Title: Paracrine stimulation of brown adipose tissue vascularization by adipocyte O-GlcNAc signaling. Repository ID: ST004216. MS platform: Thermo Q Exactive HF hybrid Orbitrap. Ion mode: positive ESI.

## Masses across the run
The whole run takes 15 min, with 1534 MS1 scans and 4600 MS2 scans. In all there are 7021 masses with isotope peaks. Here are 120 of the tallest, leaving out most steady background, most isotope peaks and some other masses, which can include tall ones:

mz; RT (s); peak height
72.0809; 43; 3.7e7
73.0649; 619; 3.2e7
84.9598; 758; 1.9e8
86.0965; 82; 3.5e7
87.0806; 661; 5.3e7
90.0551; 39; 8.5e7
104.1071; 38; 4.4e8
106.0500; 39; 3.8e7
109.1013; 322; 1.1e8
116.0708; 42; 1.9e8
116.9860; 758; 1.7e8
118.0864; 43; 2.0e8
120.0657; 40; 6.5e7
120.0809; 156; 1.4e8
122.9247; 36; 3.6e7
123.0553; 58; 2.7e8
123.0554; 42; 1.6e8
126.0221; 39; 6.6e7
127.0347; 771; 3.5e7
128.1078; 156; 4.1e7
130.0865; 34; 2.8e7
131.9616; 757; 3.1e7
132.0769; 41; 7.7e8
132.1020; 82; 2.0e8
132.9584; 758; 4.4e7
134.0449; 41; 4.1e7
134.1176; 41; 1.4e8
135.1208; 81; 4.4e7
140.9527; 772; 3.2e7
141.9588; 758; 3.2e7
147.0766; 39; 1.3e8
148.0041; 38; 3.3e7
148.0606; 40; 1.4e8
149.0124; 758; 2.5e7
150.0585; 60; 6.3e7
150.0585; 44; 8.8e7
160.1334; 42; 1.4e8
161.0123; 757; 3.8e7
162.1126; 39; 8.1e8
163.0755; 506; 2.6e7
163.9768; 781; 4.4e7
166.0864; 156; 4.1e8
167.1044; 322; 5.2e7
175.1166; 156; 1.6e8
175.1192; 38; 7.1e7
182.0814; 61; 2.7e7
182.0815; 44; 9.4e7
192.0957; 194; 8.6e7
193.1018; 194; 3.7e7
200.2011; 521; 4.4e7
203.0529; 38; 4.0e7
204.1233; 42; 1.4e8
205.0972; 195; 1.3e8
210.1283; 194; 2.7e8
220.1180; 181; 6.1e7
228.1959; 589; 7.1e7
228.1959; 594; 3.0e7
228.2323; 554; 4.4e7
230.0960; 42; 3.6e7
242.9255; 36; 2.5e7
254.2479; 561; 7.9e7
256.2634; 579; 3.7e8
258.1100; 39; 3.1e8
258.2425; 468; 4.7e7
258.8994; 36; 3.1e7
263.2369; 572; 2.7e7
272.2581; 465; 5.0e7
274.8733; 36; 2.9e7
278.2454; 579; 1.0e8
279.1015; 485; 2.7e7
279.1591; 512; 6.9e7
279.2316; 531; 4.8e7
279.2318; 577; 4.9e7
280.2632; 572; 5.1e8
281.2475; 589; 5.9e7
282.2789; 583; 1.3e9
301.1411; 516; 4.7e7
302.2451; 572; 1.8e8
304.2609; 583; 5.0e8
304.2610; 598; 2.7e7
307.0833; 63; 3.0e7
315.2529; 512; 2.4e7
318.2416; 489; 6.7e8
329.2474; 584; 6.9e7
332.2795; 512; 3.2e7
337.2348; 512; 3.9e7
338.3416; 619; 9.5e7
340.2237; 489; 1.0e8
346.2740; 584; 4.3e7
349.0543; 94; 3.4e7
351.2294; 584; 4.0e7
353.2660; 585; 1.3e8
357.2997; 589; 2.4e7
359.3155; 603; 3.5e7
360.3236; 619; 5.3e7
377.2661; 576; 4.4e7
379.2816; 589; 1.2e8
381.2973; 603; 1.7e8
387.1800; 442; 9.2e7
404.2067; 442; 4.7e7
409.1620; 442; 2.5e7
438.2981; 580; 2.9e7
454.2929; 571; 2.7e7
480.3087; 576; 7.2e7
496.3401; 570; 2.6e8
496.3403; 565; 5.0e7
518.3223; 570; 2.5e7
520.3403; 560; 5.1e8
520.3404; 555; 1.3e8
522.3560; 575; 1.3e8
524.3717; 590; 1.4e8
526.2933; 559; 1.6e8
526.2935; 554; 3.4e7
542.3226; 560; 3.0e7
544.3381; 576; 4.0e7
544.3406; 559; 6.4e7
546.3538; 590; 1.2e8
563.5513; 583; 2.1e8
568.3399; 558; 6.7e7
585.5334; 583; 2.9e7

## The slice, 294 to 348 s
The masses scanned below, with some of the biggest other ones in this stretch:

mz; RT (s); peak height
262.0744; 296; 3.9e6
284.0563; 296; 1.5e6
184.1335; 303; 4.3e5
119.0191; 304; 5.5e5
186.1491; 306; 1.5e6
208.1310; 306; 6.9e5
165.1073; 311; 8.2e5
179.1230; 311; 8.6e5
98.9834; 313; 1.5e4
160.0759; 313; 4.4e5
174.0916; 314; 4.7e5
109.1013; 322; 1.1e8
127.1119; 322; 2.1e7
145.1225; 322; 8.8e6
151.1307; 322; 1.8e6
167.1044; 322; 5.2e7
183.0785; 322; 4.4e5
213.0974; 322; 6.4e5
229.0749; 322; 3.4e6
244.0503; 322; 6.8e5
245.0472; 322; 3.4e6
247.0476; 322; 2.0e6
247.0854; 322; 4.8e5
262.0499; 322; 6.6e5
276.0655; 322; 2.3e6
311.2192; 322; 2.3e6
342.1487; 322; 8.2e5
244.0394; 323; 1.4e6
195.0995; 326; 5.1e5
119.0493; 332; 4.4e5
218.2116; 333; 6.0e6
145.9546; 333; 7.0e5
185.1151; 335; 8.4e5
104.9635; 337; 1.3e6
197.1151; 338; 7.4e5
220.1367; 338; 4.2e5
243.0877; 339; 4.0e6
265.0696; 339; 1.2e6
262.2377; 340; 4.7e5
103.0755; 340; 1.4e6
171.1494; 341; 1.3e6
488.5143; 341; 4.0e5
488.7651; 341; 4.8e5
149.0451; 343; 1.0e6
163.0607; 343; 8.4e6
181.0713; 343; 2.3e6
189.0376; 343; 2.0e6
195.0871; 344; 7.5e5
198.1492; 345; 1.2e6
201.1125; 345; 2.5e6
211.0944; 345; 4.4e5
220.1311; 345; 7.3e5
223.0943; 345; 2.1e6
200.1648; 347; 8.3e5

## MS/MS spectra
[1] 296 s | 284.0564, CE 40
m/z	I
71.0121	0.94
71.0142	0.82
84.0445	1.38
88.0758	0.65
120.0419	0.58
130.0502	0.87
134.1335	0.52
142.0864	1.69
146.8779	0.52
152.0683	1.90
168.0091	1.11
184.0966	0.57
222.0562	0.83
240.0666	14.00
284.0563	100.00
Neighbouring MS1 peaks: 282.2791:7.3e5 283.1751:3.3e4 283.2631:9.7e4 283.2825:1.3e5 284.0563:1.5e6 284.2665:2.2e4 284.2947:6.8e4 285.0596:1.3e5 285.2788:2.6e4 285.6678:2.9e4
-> Ion C10H15NNaO5S+, likely [M+Na]+ of C10H15NO5S; structure open. (p = 0.87).
Annotated peaks:
- m/z 284.0563 C10H15NNaO5S+ precursor
- m/z 240.0666 C9H15NNaO3S+ (CO2 lost)
- m/z 222.0562 C9H13NNaO2S+ (CH2O3 lost)
- m/z 184.0966 C9H14NO3+ (CHNaO2S lost)
- m/z 168.0091 C5H7NNaO2S+
- m/z 152.0683 C6H11NNaO2+
- m/z 142.0864 C7H12NO2+
- m/z 130.0502 C5H8NO3+
- m/z 120.0419 C5H7NNaO+
- m/z 88.0758 C4H10NO+
- m/z 84.0445 C4H6NO+
- m/z 71.0121 C3H3O2+

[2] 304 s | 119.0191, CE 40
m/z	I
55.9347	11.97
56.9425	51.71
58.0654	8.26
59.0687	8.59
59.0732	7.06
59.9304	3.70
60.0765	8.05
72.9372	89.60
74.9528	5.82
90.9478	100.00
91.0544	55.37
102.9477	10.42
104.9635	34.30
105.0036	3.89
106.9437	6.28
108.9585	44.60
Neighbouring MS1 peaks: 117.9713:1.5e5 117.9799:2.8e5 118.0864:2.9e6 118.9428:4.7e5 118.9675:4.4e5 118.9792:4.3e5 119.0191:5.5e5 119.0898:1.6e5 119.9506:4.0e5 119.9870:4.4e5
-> Likely inorganic or metal-containing ion. (p = 0.80) The spectrum may be mixed.

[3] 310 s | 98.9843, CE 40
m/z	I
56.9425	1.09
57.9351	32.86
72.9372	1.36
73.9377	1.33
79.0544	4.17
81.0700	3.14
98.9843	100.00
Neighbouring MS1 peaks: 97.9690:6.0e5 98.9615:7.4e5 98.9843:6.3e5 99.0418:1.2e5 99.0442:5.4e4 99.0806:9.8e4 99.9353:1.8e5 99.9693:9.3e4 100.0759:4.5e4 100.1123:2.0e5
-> Likely inorganic or metal-containing ion. (p = 0.80) The spectrum may be mixed.

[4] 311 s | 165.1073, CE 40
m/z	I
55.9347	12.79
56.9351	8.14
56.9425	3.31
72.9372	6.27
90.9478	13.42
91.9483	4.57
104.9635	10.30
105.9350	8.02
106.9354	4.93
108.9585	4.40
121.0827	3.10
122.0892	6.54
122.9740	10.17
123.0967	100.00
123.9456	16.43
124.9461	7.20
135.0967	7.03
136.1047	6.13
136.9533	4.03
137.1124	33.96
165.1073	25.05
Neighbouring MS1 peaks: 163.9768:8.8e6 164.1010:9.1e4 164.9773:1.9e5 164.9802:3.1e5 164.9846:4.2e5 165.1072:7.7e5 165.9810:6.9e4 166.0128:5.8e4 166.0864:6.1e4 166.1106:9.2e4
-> Mass differences fit CO to 137.1124, C2H2O to 123.0967. The spectrum may be mixed.

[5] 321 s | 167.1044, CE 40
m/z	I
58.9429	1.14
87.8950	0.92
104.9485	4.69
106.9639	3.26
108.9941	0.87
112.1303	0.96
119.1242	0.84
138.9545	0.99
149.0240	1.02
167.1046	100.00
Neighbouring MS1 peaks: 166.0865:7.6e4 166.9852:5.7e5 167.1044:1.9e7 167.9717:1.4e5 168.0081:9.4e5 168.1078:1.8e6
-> Likely inorganic or metal-containing ion. A better scan would help confirm this. (p = 0.78)

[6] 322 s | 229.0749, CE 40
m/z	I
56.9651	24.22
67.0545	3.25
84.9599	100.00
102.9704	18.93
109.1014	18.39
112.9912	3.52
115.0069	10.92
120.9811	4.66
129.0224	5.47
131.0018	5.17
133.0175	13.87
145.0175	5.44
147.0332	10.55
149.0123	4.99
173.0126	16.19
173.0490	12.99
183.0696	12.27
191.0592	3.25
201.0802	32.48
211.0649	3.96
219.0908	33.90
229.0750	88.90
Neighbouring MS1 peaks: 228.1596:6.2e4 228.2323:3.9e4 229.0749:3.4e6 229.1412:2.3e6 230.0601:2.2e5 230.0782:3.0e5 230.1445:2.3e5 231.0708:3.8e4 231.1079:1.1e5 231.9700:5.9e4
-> Reads as calcium adduct ion (CaC9H17O4+). (p = 0.57)

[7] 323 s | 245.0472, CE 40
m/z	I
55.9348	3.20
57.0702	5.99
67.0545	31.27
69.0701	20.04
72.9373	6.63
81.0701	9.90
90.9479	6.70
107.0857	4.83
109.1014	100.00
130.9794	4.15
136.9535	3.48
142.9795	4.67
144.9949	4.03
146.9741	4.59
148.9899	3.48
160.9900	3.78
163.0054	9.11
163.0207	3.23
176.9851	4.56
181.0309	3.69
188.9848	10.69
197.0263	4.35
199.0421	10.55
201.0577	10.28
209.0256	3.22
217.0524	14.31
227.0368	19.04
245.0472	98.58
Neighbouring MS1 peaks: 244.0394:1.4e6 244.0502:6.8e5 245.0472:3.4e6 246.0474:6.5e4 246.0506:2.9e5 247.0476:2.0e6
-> Mass differences fit H2O to 227.0368, CO to 217.0524, CH2O2 to 199.0421, C4H8 to 188.9848. Ranked ion formulas (unconfirmed): C10H13O5S+ 0.77. The first would be C10H12O5S as [M+H]+. Assuming C10H13O5S+: peaks explained: 227.0368 C10H11O4S+, 217.0524 C9H13O4S+, 201.0577 C9H13O3S+, 199.0421 C9H11O3S+, 197.0263 C9H9O3S+, 188.9848 C6H5O5S+, 176.9851 C5H5O5S+, 163.0054 C5H7O4S+, 146.9741 C4H3O4S+, 144.9949 C5H5O3S+, 142.9795 C5H3O3S+, 130.9794 C4H3O3S+, 109.1014 C8H13+, 107.0857 C8H11+, 81.0701 C6H9+, 69.0701 C5H9+, 67.0545 C5H7+, 57.0702 C4H9+.

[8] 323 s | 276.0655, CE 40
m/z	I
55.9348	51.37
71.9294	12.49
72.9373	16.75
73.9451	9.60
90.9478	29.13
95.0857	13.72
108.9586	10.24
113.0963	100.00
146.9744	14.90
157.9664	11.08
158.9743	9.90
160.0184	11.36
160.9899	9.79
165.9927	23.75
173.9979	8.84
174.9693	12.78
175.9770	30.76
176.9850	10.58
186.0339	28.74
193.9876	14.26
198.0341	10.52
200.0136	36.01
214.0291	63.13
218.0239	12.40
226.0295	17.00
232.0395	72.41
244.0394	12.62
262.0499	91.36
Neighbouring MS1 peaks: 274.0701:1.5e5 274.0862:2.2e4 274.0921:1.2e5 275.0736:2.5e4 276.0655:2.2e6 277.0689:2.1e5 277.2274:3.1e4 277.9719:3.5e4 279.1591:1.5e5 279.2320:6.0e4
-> Reads as iron adduct ion (FeC10H20O5+). (p = 0.88)

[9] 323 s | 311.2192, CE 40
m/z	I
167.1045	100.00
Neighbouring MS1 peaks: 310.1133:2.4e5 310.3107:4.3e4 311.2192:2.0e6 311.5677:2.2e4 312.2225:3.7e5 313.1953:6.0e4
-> Tentative composition C16H32NaO4+. (p = 0.78).
Annotated peaks:
- m/z 167.1045 C8H16NaO2+

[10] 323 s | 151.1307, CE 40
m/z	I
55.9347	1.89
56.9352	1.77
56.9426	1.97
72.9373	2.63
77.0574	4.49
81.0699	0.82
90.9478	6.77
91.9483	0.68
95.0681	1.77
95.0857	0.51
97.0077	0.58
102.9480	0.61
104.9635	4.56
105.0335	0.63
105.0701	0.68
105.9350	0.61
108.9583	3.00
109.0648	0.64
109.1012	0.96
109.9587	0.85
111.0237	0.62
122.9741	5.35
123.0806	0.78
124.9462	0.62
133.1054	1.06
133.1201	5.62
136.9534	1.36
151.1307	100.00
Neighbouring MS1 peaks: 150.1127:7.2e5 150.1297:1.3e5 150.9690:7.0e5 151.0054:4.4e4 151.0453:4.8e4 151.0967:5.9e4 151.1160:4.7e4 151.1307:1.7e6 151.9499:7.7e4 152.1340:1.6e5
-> Mass differences fit H2O to 133.1201, C4H8 to 95.0681.

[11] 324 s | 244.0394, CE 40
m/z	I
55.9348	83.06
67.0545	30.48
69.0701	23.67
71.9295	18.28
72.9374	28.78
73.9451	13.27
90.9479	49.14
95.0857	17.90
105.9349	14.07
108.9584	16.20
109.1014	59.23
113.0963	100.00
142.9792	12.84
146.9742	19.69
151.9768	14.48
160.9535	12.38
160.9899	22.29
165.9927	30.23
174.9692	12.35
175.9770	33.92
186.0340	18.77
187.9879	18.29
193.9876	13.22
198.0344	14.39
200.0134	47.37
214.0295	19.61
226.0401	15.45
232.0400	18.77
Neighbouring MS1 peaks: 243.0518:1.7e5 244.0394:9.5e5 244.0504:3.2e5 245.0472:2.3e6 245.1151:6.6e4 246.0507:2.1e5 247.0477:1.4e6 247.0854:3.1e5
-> Reads as iron adduct ion (FeC9H16O4+). (p = 0.86)

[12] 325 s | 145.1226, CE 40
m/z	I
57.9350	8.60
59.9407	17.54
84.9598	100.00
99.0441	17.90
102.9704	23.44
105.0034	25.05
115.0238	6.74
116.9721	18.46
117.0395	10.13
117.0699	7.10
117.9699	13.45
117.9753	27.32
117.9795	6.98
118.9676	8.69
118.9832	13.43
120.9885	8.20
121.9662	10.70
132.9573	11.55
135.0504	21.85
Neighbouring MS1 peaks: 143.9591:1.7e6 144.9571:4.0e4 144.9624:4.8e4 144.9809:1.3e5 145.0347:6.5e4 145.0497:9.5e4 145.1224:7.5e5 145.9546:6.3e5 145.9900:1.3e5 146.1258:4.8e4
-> The ion is C8H17O2+. A better scan would help confirm this. Much of the strong signal is not assigned to this ion.

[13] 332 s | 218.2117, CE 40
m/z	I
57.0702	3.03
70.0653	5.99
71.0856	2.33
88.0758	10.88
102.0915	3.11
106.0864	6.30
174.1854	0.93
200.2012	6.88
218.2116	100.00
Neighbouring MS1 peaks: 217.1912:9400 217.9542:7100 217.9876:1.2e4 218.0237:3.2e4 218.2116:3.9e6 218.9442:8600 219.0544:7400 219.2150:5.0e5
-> Tentatively 2-[2-hydroxyethyl(octyl)amino]ethanol, CCCCCCCCN(CCO)CCO (C12H27NO2, [M+H]+). (p = 0.60). Class: Organonitrogen compounds.
Chance of each structure:
- 0.60 2-[2-hydroxyethyl(octyl)amino]ethanol, CCCCCCCCN(CCO)CCO as [M+H]+
- 0.07 Dodecanoic acid, CCCCCCCCCCCC(=O)O as [M+NH4]+
- 0.33 none of these
Annotated peaks:
- m/z 218.2116 C12H28NO2+ precursor
- m/z 200.2012 C12H26NO+ (H2O lost)
- m/z 174.1854 C10H24NO+ (C2H4O lost)
- m/z 106.0864 C4H12NO2+
- m/z 102.0915 C5H12NO+
- m/z 88.0758 C4H10NO+
- m/z 71.0856 C5H11+
- m/z 70.0653 C4H8N+
- m/z 57.0702 C4H9+

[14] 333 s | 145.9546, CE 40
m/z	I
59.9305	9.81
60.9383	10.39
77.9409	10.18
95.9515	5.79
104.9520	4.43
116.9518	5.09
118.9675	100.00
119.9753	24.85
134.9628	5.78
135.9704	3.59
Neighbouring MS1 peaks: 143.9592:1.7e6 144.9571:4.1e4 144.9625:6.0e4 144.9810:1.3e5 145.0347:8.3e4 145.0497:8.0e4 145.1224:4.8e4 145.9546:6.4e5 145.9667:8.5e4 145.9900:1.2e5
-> Likely inorganic or metal-containing ion. (p = 0.80)

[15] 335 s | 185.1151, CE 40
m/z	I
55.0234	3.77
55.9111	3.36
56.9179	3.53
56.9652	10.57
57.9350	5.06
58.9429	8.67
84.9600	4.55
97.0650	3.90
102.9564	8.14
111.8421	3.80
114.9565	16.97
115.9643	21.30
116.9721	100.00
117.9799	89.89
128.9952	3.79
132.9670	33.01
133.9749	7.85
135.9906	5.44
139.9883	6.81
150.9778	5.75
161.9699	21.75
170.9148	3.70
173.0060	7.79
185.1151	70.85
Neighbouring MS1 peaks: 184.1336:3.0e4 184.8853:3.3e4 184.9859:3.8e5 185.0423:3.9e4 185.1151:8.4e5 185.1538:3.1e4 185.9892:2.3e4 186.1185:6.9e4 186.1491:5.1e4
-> Likely inorganic or metal-containing ion. (p = 0.80)

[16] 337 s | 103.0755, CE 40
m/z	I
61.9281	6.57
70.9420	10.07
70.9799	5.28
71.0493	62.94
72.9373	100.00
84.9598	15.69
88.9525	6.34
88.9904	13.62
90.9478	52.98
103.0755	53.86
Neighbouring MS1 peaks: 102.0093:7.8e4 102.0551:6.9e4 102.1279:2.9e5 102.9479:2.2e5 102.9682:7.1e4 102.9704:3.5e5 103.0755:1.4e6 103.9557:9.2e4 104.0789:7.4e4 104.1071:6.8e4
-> Ion C5H11O2+, likely [M+H]+ of C5H10O2; structure open. Much of the strong signal is not assigned to this ion.

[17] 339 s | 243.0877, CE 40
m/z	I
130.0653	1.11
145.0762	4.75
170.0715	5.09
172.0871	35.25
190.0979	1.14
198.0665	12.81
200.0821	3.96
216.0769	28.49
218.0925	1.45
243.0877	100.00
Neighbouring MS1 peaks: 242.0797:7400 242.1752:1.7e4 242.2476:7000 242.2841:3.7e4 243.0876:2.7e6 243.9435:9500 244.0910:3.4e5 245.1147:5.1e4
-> [M+H]+, C12H10N4O2, c1(C)cc2nc3nc(O)nc(O)c3nc2cc1C, lumichrome [level 2]. (Organoheterocyclic compounds / Pteridines and derivatives).
Annotated peaks:
- m/z 243.0877 C12H11N4O2+ precursor
- m/z 216.0769 C11H10N3O2+ (HCN lost)
- m/z 200.0821 C11H10N3O+ (HNCO lost)
- m/z 198.0665 C11H8N3O+ (CH3NO lost)
- m/z 172.0871 C10H10N3+ (C2HNO2 lost)
- m/z 170.0715 C10H8N3+ (C2H3NO2 lost)
- m/z 145.0762 C9H9N2+ (C3H2N2O2 lost)
- m/z 130.0653 C9H8N+

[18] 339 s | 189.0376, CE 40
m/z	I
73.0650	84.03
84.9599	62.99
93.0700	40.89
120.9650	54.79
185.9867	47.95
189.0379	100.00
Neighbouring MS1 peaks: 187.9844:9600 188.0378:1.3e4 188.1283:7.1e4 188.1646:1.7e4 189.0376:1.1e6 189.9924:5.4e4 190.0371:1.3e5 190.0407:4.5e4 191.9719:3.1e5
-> Likely inorganic or metal-containing ion. A better scan would help confirm this. (p = 0.78)

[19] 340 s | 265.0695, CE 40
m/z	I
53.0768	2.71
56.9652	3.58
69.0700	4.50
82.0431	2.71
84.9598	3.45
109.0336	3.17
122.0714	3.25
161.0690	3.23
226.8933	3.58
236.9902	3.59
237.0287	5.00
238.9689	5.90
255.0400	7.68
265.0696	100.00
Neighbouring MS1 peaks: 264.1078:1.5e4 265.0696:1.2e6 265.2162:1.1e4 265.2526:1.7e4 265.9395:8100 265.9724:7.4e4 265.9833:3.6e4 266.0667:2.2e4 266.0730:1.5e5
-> Appears at about the same time as scan 17, and together they fit one molecule, C12H10N4O2, as [M+H]+ there and [M+Na]+ here. The ion is then C12H10N4NaO2+.

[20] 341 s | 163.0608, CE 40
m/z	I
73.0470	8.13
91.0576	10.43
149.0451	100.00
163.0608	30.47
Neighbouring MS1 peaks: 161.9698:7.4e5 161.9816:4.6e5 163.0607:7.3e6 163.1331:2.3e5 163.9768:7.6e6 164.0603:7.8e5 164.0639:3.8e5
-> Likely siloxane background ion. (p = 0.95)

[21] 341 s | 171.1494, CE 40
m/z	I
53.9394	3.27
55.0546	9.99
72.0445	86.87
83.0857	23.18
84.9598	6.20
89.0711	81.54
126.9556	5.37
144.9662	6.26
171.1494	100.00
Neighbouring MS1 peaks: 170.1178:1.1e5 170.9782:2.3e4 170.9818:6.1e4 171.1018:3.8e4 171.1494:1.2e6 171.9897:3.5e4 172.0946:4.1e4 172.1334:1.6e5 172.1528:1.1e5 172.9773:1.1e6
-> Tentatively 3-Cyclohexyl-1,1-dimethylurea, CN(C)C(=O)NC1CCCCC1 (C9H18N2O, [M+H]+). (p = 0.50).
Chance of each structure for C9H18N2O [M+H]+:
- 0.50 3-Cyclohexyl-1,1-dimethylurea, CN(C)C(=O)NC1CCCCC1
- 0.50 none of these
Annotated peaks:
- m/z 171.1494 C9H19N2O+ precursor
- m/z 89.0711 C3H9N2O+ (C6H10 lost)
- m/z 83.0857 C6H11+ (C3H8N2O lost)
- m/z 72.0445 C3H6NO+ (C6H13N lost)
- m/z 55.0546 C4H7+

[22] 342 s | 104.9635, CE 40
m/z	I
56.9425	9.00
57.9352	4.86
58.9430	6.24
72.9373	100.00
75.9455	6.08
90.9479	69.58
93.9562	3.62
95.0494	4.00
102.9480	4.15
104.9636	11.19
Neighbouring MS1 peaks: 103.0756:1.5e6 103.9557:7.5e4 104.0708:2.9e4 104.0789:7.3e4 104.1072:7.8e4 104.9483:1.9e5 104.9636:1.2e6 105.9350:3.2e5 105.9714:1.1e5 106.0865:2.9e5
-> Likely inorganic or metal-containing ion. (p = 0.80)

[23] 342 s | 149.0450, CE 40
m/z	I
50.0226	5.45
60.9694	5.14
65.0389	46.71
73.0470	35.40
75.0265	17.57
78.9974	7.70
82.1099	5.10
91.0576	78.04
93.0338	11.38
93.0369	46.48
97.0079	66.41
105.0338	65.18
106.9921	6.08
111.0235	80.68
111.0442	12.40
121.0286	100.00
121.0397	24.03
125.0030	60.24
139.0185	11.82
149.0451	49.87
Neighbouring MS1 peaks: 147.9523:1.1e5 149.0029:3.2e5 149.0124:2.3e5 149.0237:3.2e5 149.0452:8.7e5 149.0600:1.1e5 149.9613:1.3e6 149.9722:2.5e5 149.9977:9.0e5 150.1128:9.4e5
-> No confident match or formula. The spectrum may be mixed.

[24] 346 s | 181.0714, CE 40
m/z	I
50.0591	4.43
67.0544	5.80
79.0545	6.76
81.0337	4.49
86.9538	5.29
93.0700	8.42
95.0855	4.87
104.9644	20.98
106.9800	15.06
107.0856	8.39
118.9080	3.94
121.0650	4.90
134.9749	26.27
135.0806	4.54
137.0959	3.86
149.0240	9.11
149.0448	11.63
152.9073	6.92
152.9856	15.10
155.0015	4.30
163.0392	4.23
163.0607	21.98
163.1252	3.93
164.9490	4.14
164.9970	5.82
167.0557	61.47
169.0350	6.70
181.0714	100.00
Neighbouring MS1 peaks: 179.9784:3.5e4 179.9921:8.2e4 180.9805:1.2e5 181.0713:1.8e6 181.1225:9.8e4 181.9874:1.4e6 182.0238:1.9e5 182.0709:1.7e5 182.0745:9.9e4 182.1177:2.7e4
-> Tentative composition C7H9N4O2+. This spectrum alone may not be enough to confirm it.

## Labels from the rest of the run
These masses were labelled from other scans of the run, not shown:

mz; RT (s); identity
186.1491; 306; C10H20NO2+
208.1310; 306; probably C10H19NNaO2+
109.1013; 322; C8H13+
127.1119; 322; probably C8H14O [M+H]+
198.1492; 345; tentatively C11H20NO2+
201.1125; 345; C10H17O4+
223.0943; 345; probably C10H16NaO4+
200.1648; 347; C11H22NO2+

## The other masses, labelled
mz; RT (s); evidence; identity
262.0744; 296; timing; probably [M+H]+ of the molecule that gives 284.0563 (C10H15NO5S)
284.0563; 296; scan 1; probably C10H15NO5S [M+Na]+
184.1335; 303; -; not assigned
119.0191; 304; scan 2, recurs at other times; probably an inorganic or metal-containing ion (perhaps background, or a peak's tail)
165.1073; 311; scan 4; not assigned
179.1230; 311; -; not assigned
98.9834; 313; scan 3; probably an inorganic or metal-containing ion
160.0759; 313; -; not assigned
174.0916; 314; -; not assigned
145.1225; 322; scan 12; probably C8H17O2+ (the spectrum may be mixed), which with 167.1044, 183.0785 and 311.2192 fits [M+H]+ of C8H16O2
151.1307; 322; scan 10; not assigned
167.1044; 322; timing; probably [M+Na]+ of the molecule that gives 145.1225 (C8H16O2)
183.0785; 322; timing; probably [M+K]+ of the molecule that gives 145.1225 (C8H16O2)
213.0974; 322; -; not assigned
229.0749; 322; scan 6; probably a calcium adduct ion
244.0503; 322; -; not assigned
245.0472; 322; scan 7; not assigned
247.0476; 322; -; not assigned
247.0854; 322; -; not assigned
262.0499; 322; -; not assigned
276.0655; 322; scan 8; probably an iron adduct ion
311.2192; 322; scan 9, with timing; probably [2M+Na]+ of the molecule that gives 145.1225 (C8H16O2)
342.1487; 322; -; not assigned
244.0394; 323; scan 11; probably an iron adduct ion
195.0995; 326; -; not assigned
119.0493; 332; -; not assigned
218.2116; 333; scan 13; tentatively 2-[2-hydroxyethyl(octyl)amino]ethanol, C12H27NO2 [M+H]+, usually a lab contaminant
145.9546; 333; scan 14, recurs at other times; probably an inorganic or metal-containing ion (perhaps background, or a peak's tail)
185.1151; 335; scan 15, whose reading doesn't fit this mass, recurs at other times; not assigned (perhaps background, or a peak's tail)
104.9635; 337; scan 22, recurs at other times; probably an inorganic or metal-containing ion (perhaps background, or a peak's tail)
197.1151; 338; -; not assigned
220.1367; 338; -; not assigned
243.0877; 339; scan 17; putatively lumichrome, C12H10N4O2 [M+H]+
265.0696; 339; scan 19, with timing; probably [M+Na]+ of the molecule that gives 243.0877 (putatively lumichrome)
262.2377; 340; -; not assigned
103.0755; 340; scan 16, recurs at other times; probably C5H10O2 [M+H]+ (the spectrum may be mixed) (perhaps background, or a peak's tail)
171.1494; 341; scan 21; tentatively 3-Cyclohexyl-1,1-dimethylurea, C9H18N2O [M+H]+
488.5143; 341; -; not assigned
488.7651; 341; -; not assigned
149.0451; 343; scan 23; not assigned
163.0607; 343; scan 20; probably a siloxane background ion
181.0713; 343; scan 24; tentatively C7H9N4O2+
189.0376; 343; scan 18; probably an inorganic or metal-containing ion
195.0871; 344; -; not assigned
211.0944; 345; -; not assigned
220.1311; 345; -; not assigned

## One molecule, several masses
- At 296 s, 2 masses probably come from one molecule, C10H15NO5S: 284.0563 [M+Na]+ and 262.0744 [M+H]+.
- At 322 s, 4 masses probably come from one molecule, C8H16O2: 145.1225 [M+H]+, 167.1044 [M+Na]+, 183.0785 [M+K]+ and 311.2192 [2M+Na]+.
- At 339 s, 2 masses probably come from one molecule, putatively lumichrome (C12H10N4O2): 243.0877 [M+H]+ and 265.0696 [M+Na]+.